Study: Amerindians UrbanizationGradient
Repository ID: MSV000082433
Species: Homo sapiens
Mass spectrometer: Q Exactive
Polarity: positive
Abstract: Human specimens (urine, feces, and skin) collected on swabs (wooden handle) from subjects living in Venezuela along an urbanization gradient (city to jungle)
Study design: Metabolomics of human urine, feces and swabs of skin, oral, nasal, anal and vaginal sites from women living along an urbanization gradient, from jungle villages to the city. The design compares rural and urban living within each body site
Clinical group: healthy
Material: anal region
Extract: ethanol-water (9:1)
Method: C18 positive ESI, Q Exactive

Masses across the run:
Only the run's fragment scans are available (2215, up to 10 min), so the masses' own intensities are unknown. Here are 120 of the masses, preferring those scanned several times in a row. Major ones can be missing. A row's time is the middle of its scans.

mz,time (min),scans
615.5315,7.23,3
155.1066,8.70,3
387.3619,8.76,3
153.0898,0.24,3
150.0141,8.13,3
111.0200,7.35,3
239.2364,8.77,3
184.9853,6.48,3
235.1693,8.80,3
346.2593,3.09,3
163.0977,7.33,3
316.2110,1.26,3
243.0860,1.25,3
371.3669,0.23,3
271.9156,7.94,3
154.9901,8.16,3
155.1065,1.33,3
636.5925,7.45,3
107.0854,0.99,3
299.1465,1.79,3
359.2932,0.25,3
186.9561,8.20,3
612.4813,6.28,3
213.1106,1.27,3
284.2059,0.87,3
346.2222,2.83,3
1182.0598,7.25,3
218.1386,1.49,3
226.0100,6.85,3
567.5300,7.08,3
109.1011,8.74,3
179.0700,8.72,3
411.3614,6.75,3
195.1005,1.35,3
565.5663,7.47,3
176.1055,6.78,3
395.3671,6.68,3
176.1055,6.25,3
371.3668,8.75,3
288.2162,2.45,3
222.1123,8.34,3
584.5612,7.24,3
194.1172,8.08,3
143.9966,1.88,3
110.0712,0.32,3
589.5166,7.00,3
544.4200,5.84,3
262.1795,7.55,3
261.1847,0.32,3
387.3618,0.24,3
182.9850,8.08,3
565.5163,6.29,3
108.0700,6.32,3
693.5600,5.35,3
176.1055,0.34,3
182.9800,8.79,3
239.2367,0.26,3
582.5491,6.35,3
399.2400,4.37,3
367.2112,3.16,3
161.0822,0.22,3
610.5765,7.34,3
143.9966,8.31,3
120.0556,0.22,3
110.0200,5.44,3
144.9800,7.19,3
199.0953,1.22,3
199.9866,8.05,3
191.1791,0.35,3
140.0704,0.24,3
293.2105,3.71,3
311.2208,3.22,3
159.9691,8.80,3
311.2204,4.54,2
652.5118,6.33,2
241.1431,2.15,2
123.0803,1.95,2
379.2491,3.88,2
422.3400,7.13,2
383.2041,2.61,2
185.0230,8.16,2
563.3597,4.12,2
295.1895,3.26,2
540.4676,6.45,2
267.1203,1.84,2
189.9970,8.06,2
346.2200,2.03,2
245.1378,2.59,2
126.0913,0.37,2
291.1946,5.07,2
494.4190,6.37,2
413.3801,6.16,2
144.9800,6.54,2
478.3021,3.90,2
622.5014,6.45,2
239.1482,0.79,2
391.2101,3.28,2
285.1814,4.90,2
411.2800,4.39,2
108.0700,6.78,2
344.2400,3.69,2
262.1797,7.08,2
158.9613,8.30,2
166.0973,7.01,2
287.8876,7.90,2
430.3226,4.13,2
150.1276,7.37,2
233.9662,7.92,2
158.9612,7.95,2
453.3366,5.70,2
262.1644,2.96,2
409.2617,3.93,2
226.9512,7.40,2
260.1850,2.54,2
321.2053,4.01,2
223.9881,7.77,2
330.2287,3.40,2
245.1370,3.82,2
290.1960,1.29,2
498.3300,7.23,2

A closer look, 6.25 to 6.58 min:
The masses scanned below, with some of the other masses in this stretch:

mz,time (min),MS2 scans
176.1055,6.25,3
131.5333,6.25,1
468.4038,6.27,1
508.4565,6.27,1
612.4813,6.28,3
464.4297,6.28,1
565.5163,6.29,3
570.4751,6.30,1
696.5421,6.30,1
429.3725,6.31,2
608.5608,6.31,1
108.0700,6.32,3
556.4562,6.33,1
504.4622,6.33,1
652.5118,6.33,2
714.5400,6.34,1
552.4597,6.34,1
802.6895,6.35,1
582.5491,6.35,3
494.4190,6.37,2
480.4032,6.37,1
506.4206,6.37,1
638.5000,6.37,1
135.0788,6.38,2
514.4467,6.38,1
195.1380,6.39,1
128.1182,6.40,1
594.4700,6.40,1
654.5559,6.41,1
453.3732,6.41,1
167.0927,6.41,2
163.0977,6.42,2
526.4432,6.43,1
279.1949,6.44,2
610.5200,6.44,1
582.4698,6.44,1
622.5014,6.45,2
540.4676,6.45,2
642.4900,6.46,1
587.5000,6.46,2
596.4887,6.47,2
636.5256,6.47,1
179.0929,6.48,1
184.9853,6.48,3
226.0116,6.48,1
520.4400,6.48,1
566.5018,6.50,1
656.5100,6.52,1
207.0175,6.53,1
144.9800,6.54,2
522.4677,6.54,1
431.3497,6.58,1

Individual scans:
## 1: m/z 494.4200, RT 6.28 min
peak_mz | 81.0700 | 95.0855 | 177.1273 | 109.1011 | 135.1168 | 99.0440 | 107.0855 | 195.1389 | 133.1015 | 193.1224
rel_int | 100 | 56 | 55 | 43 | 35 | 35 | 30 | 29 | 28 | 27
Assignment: C30H56NO4+; most likely C30H52O4 as [M+NH4]+. No structure assigned.
Peak formulas, by exact mass: 81.0700 C6H9+; 95.0855 C7H11+; 99.0440 C5H7O2+; 107.0855 C8H11+; 109.1011 C8H13+; 135.1168 C10H15+; 177.1273 C12H17O+; 193.1224 C12H17O2+; 195.1389 C12H19O2+

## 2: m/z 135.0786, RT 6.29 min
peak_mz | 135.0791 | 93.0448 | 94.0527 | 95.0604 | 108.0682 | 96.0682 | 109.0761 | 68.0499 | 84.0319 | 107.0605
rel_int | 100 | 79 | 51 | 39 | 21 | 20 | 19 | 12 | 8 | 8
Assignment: Losses from the precursor: HCN to 108.0682. Low-mass fragments fit 107.0605 C6H7N2+, 95.0604 C5H7N2+, 93.0448 C5H5N2+, 68.0499 C4H6N+.

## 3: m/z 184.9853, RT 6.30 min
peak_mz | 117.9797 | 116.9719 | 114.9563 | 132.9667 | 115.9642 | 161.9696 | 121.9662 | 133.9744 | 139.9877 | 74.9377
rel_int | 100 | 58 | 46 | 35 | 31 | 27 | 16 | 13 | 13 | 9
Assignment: Reads as inorganic or metal-containing ion.

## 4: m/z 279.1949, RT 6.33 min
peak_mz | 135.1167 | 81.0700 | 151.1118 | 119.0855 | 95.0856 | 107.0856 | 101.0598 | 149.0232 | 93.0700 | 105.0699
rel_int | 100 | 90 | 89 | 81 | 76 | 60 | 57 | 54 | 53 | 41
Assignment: Ion formula C17H27O3+; adduct and structure open.
Peak formulas, by exact mass: 81.0700 C6H9+ loss of C11H18O3; 93.0700 C7H9+ loss of C10H18O3; 95.0856 C7H11+ loss of C10H16O3; 101.0598 C5H9O2+ loss of C12H18O; 105.0699 C8H9+ loss of C9H18O3; 107.0856 C8H11+ loss of C9H16O3; 119.0855 C9H11+ loss of C8H16O3; 135.1167 C10H15+ loss of C7H12O3; 151.1118 C10H15O+ loss of C7H12O2

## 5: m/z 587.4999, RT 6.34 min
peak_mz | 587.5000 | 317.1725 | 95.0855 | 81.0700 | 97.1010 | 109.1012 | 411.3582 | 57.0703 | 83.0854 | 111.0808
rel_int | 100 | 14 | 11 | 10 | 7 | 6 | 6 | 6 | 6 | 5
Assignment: Ion formula C36H68NaO4+; adduct and structure open. This ion alone may not settle the call.
Peak formulas, by exact mass: 57.0703 C4H9+; 81.0700 C6H9+; 83.0854 C6H11+; 95.0855 C7H11+; 97.1010 C7H13+; 109.1012 C8H13+; 111.0808 C7H11O+; 411.3582 C27H48NaO+ loss of C9H20O3; 587.5000 precursor

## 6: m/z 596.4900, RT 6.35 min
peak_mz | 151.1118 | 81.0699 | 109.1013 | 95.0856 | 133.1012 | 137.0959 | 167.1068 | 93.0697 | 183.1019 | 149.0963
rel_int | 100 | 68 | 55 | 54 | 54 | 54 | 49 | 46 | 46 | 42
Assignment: C35H66NO6+; most likely C35H62O6 as [M+NH4]+. No structure assigned. This scan alone may not settle the call.
Peak formulas, by exact mass: 81.0699 C6H9+; 93.0697 C7H9+; 95.0856 C7H11+; 109.1013 C8H13+; 137.0959 C9H13O+; 149.0963 C10H13O+; 151.1118 C10H15O+; 167.1068 C10H15O2+; 183.1019 C10H15O3+

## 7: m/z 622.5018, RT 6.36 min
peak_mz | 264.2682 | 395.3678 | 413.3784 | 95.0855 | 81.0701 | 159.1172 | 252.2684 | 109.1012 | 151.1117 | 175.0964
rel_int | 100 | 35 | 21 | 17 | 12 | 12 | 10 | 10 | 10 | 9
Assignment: Best ion formula, uncertain: C37H68NO6+. This ion alone may not settle the call.
Peak formulas, by exact mass: 81.0701 C6H9+; 95.0855 C7H11+; 109.1012 C8H13+; 151.1117 C10H15O+; 159.1172 C12H15+; 175.0964 C8H15O4+; 252.2684 C17H34N+; 264.2682 C18H34N+; 413.3784 C29H49O+

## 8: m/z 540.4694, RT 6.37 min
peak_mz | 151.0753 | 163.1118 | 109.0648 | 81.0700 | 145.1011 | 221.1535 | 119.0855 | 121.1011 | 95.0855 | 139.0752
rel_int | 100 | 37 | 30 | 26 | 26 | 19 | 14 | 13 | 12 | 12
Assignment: Low-mass fragments fit 145.1011 C11H13+, 119.0855 C9H11+, 95.0855 C7H11+, 81.0700 C6H9+.

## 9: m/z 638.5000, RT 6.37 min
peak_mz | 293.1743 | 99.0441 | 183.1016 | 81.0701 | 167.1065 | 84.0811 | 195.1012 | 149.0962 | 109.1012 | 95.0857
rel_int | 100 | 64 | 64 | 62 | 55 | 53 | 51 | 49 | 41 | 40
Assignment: Best ion formula, uncertain: C37H68NO7+.
Peak formulas, by exact mass: 81.0701 C6H9+; 95.0857 C7H11+; 99.0441 C5H7O2+; 109.1012 C8H13+; 149.0962 C10H13O+; 167.1065 C10H15O2+; 183.1016 C10H15O3+; 195.1012 C11H15O3+; 293.1743 C17H25O4+

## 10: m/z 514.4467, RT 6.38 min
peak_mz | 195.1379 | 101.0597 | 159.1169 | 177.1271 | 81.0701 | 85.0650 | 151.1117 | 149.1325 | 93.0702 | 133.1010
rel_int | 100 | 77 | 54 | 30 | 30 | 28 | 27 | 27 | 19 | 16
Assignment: Candidate ion formulas, none certain: C30H60NO5+ 0.88. If C30H60NO5+: assigned ions: 195.1379 C12H19O2+, 177.1271 C12H17O+, 159.1169 C12H15+, 151.1117 C10H15O+, 149.1325 C11H17+, 101.0597 C5H9O2+, 93.0702 C7H9+, 85.0650 C5H9O+, 81.0701 C6H9+.

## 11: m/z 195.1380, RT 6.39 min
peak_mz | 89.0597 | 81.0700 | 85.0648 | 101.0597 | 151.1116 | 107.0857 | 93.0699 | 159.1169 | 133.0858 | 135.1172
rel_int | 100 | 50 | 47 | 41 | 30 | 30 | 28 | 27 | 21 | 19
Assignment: Ion formula C12H19O2+; adduct and structure open.
Peak formulas, by exact mass: 81.0700 C6H9+ loss of C6H10O2; 85.0648 C5H9O+ loss of C7H10O; 93.0699 C7H9+ loss of C5H10O2; 101.0597 C5H9O2+ loss of C7H10; 107.0857 C8H11+ loss of C4H8O2; 135.1172 C10H15+ loss of C2H4O2; 151.1116 C10H15O+ loss of C2H4O; 159.1169 C12H15+ loss of 2 H2O

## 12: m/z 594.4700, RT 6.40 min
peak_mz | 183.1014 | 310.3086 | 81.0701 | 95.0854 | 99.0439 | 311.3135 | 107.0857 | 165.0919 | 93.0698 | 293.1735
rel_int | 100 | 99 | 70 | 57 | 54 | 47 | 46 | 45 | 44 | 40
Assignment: C35H64NO6+; most likely C35H60O6 as [M+NH4]+. No structure assigned. This scan alone may not settle the call.
Peak formulas, by exact mass: 81.0701 C6H9+; 93.0698 C7H9+; 95.0854 C7H11+; 99.0439 C5H7O2+; 107.0857 C8H11+; 165.0919 C10H13O2+; 183.1014 C10H15O3+; 293.1735 C17H25O4+

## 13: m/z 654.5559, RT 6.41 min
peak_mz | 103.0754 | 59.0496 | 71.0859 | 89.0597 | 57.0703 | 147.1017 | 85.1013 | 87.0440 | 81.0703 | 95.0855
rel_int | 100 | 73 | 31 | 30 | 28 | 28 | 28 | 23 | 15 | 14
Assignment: Low-mass fragments fit 95.0855 C7H11+, 89.0597 C4H9O2+, 87.0440 C4H7O2+, 85.1013 C6H13+, 81.0703 C6H9+, 71.0859 C5H11+, 59.0496 C3H7O+, 57.0703 C4H9+. Candidate ion formulas, none certain: C39H77NO4P+ 0.09.

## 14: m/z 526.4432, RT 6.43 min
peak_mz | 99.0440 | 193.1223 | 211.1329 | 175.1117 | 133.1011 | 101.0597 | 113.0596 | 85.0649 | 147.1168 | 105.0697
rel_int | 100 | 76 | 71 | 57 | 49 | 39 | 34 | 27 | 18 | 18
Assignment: Low-mass fragments fit 147.1168 C11H15+, 105.0697 C8H9+, 85.0649 C5H9O+. Candidate ion formulas, none certain: C31H60NO5+ 0.47.

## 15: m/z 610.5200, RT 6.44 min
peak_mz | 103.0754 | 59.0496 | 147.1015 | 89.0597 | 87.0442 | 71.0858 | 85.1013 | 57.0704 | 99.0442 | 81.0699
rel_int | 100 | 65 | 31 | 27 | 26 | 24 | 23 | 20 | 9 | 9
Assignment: Candidate ion formulas, none certain: C40H68NO3+ 0.70. If C40H68NO3+: assigned product ions: 147.1015 C7H15O3+, 103.0754 C5H11O2+, 99.0442 C5H7O2+, 87.0442 C4H7O2+, 85.1013 C6H13+, 81.0699 C6H9+, 71.0858 C5H11+, 59.0496 C3H7O+, 57.0704 C4H9+.

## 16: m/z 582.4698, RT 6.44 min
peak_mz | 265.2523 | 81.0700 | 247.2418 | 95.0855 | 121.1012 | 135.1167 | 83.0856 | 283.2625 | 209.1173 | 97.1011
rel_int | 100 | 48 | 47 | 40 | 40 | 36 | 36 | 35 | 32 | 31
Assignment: Best ion formula, uncertain: C32H65NNaO6+. This ion alone may not settle the call.
Peak formulas, by exact mass: 81.0700 C6H9+; 83.0856 C6H11+; 95.0855 C7H11+; 97.1011 C7H13+; 135.1167 C10H15+; 209.1173 C12H17O3+; 247.2418 C18H31+; 265.2523 C18H33O+; 283.2625 C18H35O2+

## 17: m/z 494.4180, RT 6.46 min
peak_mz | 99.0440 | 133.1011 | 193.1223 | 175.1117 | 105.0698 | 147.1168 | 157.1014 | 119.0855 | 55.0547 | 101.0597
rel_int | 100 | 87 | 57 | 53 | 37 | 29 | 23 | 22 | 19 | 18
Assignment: C30H56NO4+; most likely C30H52O4 as [M+NH4]+. No structure assigned.
Peak formulas, by exact mass: 55.0547 C4H7+; 99.0440 C5H7O2+; 101.0597 C5H9O2+; 105.0698 C8H9+; 119.0855 C9H11+; 147.1168 C11H15+; 157.1014 C12H13+; 175.1117 C12H15O+; 193.1223 C12H17O2+

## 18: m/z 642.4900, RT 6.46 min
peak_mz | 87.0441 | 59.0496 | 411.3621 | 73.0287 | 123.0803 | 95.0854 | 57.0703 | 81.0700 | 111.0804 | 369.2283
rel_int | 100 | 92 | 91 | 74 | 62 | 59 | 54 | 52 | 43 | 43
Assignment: Best ion formula, uncertain: C34H69NNaO8+. This ion alone may not settle the call.
Peak formulas, by exact mass: 57.0703 C4H9+; 59.0496 C3H7O+; 73.0287 C3H5O2+; 81.0700 C6H9+; 87.0441 C4H7O2+; 95.0854 C7H11+; 111.0804 C7H11O+

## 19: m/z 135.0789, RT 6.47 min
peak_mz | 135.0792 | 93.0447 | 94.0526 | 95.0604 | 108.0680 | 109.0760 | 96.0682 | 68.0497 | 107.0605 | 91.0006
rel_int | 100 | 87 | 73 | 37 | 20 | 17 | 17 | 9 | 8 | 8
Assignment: Losses from the precursor: HCN to 108.0680. Low-mass fragments fit 107.0605 C6H7N2+, 95.0604 C5H7N2+, 93.0447 C5H5N2+, 68.0497 C4H6N+.

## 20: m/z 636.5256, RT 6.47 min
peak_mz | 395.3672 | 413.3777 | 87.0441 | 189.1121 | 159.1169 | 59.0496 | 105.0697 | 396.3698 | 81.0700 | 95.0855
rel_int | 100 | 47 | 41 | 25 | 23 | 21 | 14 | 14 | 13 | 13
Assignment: Low-mass fragments fit 159.1169 C12H15+, 105.0697 C8H9+, 95.0855 C7H11+, 87.0441 C4H7O2+, 81.0700 C6H9+, 59.0496 C3H7O+.

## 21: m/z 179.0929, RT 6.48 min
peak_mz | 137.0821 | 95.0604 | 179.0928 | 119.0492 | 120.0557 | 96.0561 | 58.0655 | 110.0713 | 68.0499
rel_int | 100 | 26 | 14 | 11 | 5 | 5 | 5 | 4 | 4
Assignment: Ion formula C8H11N4O+; adduct and structure open.
Peak formulas, by exact mass: 58.0655 C3H8N+ loss of C5H3N3O; 68.0499 C4H6N+ loss of C4H5N3O; 95.0604 C5H7N2+ loss of C3H4N2O; 96.0561 C4H6N3+ loss of C4H5NO; 110.0713 C5H8N3+ loss of C3H3NO; 120.0557 C6H6N3+ loss of C2H5NO; 137.0821 C6H9N4+ loss of C2H2O; 179.0928 precursor

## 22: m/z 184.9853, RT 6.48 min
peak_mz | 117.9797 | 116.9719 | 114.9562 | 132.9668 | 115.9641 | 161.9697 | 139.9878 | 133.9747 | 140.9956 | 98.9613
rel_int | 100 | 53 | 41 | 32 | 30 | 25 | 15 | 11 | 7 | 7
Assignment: Reads as inorganic or metal-containing ion.

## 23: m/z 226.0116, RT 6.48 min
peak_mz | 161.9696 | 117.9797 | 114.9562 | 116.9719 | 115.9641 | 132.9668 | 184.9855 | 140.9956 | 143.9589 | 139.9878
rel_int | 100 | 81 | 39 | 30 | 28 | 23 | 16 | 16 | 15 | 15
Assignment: Reads as inorganic or metal-containing ion.

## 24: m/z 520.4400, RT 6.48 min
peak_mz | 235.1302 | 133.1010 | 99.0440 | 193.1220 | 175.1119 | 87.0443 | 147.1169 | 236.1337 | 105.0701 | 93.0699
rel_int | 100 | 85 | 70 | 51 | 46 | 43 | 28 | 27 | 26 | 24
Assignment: Low-mass fragments fit 147.1169 C11H15+, 105.0701 C8H9+, 93.0699 C7H9+, 87.0443 C4H7O2+.

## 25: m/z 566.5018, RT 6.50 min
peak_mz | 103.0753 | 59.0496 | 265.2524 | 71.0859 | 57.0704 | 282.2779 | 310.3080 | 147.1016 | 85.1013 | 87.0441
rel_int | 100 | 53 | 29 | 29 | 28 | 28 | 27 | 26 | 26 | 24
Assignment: Best ion formula, uncertain: C31H68NO7+.
Peak formulas, by exact mass: 57.0704 C4H9+; 59.0496 C3H7O+; 71.0859 C5H11+; 85.1013 C6H13+; 87.0441 C4H7O2+; 103.0753 C5H11O2+; 147.1016 C7H15O3+; 265.2524 C18H33O+; 282.2779 C18H36NO+

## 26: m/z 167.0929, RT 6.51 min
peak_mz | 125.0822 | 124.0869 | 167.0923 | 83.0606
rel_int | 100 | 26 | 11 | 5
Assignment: C7H11N4O+; most likely C7H10N4O as [M+H]+. No structure assigned.
Candidates for C7H10N4O [M+H]+, with the chance of each: CC(=O)Nc1nc(C)nc(C)n1 (in silico): 6%; CC(=O)Nc1nnc(C)c(C)n1 (in silico): 5%; N-[6-(methylamino)pyrimidin-4-yl]acetamide, CNc1cc(NC(C)=O)ncn1: 4%; something else: 85%
Peak formulas, by exact mass: 83.0606 C4H7N2+ loss of C3H4N2O; 124.0869 C6H10N3+ loss of HNCO; 125.0822 C5H9N4+ loss of C2H2O; 167.0923 precursor

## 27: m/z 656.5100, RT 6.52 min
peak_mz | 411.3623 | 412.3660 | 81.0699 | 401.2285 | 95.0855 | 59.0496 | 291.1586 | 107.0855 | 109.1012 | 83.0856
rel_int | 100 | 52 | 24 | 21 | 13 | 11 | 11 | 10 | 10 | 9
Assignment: Ion formula C37H70NO8+; adduct and structure open. This scan alone may not settle the call.

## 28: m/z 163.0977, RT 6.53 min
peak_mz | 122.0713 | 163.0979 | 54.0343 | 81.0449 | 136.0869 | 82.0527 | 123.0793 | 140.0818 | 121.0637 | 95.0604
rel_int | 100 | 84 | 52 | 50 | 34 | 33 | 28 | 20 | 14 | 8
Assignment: Ion formula C8H11N4+; adduct and structure open.
Peak formulas, by exact mass: 54.0343 C3H4N+ loss of C5H7N3; 81.0449 C4H5N2+ loss of C4H6N2; 95.0604 C5H7N2+ loss of C3H4N2; 121.0637 C6H7N3+•; 122.0713 C6H8N3+ loss of C2H3N; 136.0869 C7H10N3+ loss of HCN; 163.0979 precursor

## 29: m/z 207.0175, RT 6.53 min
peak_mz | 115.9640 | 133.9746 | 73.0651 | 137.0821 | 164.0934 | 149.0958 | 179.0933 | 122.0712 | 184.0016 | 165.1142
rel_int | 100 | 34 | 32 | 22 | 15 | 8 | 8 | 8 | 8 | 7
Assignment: Reads as inorganic or metal-containing ion. This scan alone may not settle the call.

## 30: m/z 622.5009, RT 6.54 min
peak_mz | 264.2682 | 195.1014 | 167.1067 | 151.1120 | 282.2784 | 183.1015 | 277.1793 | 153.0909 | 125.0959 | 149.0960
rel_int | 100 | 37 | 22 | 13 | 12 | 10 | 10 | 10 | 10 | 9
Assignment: Best ion formula, uncertain: C37H68NO6+. This ion alone may not settle the call.
Peak formulas, by exact mass: 149.0960 C10H13O+; 151.1120 C10H15O+; 153.0909 C9H13O2+; 167.1067 C10H15O2+; 183.1015 C10H15O3+; 195.1014 C11H15O3+; 264.2682 C18H34N+; 277.1793 C17H25O3+; 282.2784 C18H36NO+

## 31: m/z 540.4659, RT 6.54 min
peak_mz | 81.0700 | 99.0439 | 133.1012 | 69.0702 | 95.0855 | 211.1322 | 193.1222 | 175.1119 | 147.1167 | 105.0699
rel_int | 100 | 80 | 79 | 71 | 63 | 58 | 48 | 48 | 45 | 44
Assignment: Low-mass fragments fit 147.1167 C11H15+, 105.0699 C8H9+, 95.0855 C7H11+, 81.0700 C6H9+, 69.0702 C5H9+.

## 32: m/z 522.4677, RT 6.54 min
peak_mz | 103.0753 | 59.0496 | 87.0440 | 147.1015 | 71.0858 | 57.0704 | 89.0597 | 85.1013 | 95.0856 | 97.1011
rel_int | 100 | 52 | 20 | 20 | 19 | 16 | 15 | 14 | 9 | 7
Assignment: Low-mass fragments fit 97.1011 C7H13+, 95.0856 C7H11+, 89.0597 C4H9O2+, 87.0440 C4H7O2+, 85.1013 C6H13+, 71.0858 C5H11+, 59.0496 C3H7O+, 57.0704 C4H9+.

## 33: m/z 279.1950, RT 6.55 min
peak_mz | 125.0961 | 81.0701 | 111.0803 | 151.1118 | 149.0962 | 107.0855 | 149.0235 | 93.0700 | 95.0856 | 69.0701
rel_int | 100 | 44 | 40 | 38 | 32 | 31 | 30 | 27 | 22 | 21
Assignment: Ion formula C17H27O3+; adduct and structure open.
Peak formulas, by exact mass: 69.0701 C5H9+; 81.0701 C6H9+ loss of C11H18O3; 93.0700 C7H9+ loss of C10H18O3; 95.0856 C7H11+ loss of C10H16O3; 107.0855 C8H11+ loss of C9H16O3; 111.0803 C7H11O+ loss of C10H16O2; 149.0962 C10H13O+ loss of C7H14O2; 151.1118 C10H15O+ loss of C7H12O2

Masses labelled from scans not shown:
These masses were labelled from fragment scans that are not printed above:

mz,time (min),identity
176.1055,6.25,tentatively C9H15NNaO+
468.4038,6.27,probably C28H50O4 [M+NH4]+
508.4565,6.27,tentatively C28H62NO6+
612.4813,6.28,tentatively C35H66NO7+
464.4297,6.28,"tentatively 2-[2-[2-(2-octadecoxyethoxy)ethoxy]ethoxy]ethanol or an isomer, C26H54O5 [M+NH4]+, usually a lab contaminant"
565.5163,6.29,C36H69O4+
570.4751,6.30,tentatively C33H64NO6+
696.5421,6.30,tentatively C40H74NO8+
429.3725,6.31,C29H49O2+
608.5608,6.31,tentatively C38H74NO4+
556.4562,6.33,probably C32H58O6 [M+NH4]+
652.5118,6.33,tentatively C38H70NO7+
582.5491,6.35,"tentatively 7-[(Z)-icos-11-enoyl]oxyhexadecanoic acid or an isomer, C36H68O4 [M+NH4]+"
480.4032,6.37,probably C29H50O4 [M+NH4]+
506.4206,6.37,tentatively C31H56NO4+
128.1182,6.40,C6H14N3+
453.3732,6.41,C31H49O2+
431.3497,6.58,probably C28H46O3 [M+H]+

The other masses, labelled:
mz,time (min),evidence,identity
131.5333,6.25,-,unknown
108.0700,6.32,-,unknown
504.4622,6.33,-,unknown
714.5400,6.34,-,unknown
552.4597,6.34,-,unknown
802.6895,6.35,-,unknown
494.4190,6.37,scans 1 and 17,probably C30H52O4 [M+NH4]+
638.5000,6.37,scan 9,tentatively C37H68NO7+
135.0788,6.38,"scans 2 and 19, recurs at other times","unknown (perhaps background, or a peak's tail)"
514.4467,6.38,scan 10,unknown
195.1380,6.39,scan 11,C12H19O2+
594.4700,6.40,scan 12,probably C35H60O6 [M+NH4]+
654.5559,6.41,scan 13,unknown
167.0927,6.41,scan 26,probably C7H10N4O [M+H]+
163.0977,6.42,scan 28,C8H11N4+
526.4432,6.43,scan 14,unknown
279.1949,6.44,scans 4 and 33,C17H27O3+
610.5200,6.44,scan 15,unknown
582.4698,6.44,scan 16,tentatively C32H65NNaO6+
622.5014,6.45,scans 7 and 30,tentatively C37H68NO6+
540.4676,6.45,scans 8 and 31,unknown
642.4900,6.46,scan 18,tentatively C34H69NNaO8+
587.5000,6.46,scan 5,probably C36H68NaO4+
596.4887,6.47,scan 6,probably C35H62O6 [M+NH4]+
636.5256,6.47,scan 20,unknown
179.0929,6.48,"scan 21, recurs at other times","C8H11N4O+ (perhaps background, or a peak's tail)"
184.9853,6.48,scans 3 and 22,probably an inorganic or metal-containing ion
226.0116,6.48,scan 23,probably an inorganic or metal-containing ion
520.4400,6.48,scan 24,unknown
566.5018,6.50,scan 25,tentatively C31H68NO7+
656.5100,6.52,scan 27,probably C37H70NO8+
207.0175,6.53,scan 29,probably an inorganic or metal-containing ion
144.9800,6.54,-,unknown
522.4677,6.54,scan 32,unknown